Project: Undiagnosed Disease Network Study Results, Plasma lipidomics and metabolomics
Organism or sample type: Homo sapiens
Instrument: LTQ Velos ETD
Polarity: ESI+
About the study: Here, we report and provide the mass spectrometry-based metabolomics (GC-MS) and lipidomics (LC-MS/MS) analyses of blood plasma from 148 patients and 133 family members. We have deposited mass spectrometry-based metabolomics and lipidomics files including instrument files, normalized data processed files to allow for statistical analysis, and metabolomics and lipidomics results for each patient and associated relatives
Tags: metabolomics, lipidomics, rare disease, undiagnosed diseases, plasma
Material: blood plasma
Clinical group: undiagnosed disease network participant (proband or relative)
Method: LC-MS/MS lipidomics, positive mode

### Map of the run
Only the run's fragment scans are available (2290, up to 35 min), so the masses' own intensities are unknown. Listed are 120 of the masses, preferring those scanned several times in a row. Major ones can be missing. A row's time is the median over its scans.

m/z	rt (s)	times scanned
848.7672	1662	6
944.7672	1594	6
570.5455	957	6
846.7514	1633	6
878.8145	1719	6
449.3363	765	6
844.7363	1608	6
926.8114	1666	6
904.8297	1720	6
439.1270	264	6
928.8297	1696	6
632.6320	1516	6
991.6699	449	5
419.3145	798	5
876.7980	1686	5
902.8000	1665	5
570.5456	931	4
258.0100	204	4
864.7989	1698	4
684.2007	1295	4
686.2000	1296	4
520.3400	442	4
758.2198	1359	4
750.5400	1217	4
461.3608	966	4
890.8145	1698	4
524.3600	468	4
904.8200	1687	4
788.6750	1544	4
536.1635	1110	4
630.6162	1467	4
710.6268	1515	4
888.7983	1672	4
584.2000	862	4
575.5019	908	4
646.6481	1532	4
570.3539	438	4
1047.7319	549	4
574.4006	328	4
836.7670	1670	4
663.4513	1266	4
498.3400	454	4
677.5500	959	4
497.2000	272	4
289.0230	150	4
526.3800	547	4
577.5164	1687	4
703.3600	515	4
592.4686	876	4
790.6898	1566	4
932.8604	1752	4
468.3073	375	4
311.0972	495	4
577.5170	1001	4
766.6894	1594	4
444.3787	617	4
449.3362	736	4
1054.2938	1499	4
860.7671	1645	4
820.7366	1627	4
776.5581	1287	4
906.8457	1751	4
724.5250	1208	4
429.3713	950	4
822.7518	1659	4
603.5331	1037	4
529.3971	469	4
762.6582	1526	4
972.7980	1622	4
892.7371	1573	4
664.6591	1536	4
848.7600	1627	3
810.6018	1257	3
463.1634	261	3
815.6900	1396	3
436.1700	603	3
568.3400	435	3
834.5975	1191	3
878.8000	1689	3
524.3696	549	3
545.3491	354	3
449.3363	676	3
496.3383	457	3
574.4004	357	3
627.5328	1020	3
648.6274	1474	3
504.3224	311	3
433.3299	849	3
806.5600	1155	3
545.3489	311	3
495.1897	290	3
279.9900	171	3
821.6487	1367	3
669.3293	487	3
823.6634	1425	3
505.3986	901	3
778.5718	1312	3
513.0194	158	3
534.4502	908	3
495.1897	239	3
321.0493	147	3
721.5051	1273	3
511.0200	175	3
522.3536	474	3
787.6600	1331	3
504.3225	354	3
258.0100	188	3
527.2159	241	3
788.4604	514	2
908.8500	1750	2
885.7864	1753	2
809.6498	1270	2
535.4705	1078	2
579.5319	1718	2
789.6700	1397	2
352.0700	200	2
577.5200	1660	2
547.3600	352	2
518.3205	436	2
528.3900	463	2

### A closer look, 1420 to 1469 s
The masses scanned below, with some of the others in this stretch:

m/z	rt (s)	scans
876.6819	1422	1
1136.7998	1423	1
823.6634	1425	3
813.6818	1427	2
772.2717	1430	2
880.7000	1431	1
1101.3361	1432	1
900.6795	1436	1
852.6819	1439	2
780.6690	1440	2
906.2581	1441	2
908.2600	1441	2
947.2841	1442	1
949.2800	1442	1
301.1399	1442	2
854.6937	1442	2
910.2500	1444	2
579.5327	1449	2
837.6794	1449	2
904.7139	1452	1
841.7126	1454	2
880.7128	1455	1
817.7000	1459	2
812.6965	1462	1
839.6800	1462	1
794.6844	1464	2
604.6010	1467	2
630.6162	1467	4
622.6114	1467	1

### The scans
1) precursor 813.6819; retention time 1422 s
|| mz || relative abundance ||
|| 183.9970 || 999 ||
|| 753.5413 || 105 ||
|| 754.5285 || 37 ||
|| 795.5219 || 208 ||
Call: Tentative composition C47H94N2O6P+. This scan alone may not settle the call. Much of the strong signal is not assigned to this ion.

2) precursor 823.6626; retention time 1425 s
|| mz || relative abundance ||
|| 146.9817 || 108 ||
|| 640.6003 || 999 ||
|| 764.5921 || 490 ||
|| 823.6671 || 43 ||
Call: Ion C46H93N2NaO6P+, likely [M+Na]+ of C46H93N2O6P; structure open.
Annotated peaks: 146.9817 C2H5NaO4P+; 764.5921 C43H84NNaO6P+ (loss of C3H9N); 823.6671 C46H93N2NaO6P+ (precursor)

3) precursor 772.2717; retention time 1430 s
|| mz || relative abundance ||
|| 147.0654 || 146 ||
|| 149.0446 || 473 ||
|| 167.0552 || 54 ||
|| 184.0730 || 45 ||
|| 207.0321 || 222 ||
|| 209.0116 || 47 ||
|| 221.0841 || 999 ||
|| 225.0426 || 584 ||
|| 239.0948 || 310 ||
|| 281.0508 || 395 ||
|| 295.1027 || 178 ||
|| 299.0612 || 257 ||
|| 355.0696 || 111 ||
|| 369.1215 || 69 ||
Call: By mass alone: 149.0446 C5H9O5+, 147.0654 C6H11O4+. No formula scored well. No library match.

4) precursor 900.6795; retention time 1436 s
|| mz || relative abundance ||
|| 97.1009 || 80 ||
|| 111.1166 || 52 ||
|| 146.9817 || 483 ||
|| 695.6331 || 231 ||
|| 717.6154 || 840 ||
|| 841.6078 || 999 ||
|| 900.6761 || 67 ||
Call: Ion C52H96NNaO7P+, likely [M+Na]+ of C52H96NO7P; structure open.
Annotated peaks: 97.1009 C7H13+; 111.1166 C8H15+; 146.9817 C2H5NaO4P+; 695.6331 C47H83O3+; 841.6078 C49H87NaO7P+ (loss of C3H9N); 900.6761 C52H96NNaO7P+ (precursor)

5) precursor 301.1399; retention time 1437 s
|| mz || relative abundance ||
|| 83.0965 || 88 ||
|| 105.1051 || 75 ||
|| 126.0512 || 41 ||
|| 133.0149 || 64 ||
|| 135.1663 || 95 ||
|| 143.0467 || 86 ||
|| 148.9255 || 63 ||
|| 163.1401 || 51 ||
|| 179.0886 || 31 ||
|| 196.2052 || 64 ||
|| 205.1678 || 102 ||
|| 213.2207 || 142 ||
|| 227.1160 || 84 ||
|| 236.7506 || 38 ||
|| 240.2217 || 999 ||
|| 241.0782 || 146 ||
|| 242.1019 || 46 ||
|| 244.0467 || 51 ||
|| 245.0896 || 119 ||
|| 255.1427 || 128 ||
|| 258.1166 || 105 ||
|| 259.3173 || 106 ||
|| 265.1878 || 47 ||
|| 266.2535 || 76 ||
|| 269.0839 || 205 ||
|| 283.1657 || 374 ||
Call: Composition C16H22NaO4+; not identified further. This ion alone may not settle the call.

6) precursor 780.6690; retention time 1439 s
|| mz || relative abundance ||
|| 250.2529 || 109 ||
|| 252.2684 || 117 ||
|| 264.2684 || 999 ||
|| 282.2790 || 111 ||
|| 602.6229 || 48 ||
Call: Ion C47H90NO7+, likely [M+H-H2O]+ of C47H91NO8; structure open.
Annotated peaks: 250.2529 C17H32N+; 252.2684 C17H34N+; 264.2684 C18H34N+; 282.2790 C18H36NO+; 602.6229 C41H80NO+

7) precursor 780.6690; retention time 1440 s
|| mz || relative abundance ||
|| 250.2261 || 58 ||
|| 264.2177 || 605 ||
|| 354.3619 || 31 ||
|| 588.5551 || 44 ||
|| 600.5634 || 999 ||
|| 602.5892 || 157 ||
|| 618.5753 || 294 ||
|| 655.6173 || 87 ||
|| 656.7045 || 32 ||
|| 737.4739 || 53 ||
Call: Composition C47H90NO7+; not identified further. This scan alone may not settle the call.

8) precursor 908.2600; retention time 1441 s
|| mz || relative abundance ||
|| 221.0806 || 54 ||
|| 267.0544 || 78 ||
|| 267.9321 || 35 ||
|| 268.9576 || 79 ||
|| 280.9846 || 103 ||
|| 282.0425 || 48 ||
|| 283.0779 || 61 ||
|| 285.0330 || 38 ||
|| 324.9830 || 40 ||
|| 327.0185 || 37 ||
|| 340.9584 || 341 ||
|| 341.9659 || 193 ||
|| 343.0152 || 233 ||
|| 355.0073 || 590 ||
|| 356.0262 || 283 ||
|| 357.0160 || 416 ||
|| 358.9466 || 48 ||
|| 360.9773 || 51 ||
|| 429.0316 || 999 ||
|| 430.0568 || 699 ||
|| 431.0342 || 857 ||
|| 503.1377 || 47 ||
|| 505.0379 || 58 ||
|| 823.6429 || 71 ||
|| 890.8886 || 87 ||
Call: Likely siloxane background ion. This scan alone may not settle the call.

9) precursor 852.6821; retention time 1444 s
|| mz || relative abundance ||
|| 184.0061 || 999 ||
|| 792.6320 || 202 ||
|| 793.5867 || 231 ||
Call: Tentative composition C50H95NO7P+. This scan alone may not settle the call.

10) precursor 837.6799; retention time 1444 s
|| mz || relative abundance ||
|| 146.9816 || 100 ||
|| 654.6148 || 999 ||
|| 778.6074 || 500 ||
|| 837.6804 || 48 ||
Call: Likely the lipid SM 42:1;O2 (C47H95N2O6P, [M+Na]+).
Annotated peaks: 146.9816 C2H5NaO4P+; 654.6148 C42H81NNaO2+; 778.6074 C44H86NNaO6P+ (loss of C3H9N); 837.6804 C47H95N2NaO6P+ (precursor)

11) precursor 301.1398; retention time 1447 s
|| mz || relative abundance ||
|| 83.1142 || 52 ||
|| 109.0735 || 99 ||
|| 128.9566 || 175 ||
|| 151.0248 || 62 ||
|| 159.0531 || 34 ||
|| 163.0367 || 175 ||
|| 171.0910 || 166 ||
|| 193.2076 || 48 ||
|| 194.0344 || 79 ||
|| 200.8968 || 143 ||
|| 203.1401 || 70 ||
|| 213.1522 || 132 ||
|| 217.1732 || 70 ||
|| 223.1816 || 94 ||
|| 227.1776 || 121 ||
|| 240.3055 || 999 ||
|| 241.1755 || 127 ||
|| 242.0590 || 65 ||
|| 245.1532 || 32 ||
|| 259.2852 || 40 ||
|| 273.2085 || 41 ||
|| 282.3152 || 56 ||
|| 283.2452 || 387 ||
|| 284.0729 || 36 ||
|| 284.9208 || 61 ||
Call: Composition C16H22NaO4+; not identified further. This ion alone may not settle the call.

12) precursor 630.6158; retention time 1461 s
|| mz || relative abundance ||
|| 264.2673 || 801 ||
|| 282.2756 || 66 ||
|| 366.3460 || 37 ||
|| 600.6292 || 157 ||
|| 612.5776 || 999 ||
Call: Cer 18:1;O2/24:1, C42H81NO3, [M+H-H2O]+; ceramide by its class-specific fragments.
Annotated peaks: 264.2673 C18H34N+

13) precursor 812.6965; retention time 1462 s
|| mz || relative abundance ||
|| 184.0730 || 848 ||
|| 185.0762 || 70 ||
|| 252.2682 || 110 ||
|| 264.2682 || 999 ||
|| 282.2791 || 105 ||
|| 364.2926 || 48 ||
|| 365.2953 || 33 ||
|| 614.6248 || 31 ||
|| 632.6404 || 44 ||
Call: [M+H]+ of HexCer 18:1;O2/24:0, C48H93NO8 (rule-based lipid annotation).
Annotated peaks: 252.2682 C17H34N+; 264.2682 C18H34N+; 282.2791 C18H36NO+

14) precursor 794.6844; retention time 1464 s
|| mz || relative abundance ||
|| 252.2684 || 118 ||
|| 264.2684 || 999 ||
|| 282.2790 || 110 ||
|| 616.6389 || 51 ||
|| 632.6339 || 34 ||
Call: Ion C48H92NO7+, likely [M+H-H2O]+ of C48H93NO8; structure open. Likely class: Sphingolipids.
Annotated peaks: 252.2684 C17H34N+; 264.2684 C18H34N+; 282.2790 C18H36NO+; 616.6389 C42H82NO+

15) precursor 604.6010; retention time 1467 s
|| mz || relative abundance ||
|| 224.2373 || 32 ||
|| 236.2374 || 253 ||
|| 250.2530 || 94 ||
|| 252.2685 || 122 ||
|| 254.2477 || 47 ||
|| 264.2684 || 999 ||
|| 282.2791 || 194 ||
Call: Cer 18:1;O2/22:0, C40H79NO3, [M+H-H2O]+; ceramide by its class-specific fragments.
Annotated peaks: 236.2374 C16H30N+; 250.2530 C17H32N+; 252.2685 C17H34N+; 254.2477 C16H32NO+; 264.2684 C18H34N+; 282.2791 C18H36NO+

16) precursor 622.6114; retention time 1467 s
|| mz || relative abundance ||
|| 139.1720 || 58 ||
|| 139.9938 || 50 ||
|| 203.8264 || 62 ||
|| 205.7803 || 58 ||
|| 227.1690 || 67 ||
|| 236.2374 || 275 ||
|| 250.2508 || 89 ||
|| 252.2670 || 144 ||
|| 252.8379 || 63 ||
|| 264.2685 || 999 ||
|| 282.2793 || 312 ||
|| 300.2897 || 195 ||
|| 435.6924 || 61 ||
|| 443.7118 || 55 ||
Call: Appears at about the same time as scan 15, and together they fit one molecule, C40H79NO3, as [M+H-H2O]+ there and [M+H]+ here. Cer 18:1;O2/22:0, C40H79NO3, [M+H]+; ceramide by its class-specific fragments. Double-bond positions are not determined.
Annotated peaks: 236.2374 C16H30N+; 264.2685 C18H34N+; 282.2793 C18H36NO+; 300.2897 C18H38NO2+

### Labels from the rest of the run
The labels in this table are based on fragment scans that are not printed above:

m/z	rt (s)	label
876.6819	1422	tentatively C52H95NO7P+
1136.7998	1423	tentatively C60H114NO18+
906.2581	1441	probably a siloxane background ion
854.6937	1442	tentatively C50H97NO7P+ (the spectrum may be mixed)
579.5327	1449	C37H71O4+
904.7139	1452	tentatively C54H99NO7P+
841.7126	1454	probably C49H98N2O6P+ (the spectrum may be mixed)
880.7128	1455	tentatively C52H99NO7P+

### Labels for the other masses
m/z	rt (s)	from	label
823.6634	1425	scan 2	probably C46H93N2O6P [M+Na]+
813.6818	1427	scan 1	tentatively C47H94N2O6P+ (the spectrum may be mixed)
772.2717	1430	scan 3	unknown
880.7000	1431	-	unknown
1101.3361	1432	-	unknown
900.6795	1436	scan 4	probably C52H96NO7P [M+Na]+
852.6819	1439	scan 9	tentatively C50H95NO7P+
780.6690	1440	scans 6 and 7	probably C47H91NO8 [M+H-H2O]+
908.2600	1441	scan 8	probably a siloxane background ion
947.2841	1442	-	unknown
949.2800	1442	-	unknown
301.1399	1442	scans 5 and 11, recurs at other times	probably C16H22NaO4+ (perhaps background, or a peak's tail)
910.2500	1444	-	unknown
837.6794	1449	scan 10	likely SM 42:1;O2, C47H95N2O6P [M+Na]+
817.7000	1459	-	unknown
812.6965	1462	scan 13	HexCer 18:1;O2/24:0, C48H93NO8 [M+H]+
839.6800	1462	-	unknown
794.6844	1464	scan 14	probably C48H93NO8 [M+H-H2O]+
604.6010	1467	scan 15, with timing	probably [M+H-H2O]+ of the molecule that gives 622.6114 (Cer 18:1;O2/22:0)
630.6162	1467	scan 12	Cer 18:1;O2/24:1, C42H81NO3 [M+H-H2O]+
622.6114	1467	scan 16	Cer 18:1;O2/22:0, C40H79NO3 [M+H]+

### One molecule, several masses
- At 1467 s, 2 masses probably come from one molecule, Cer 18:1;O2/22:0 (C40H79NO3): 622.6114 [M+H]+ and 604.6010 [M+H-H2O]+.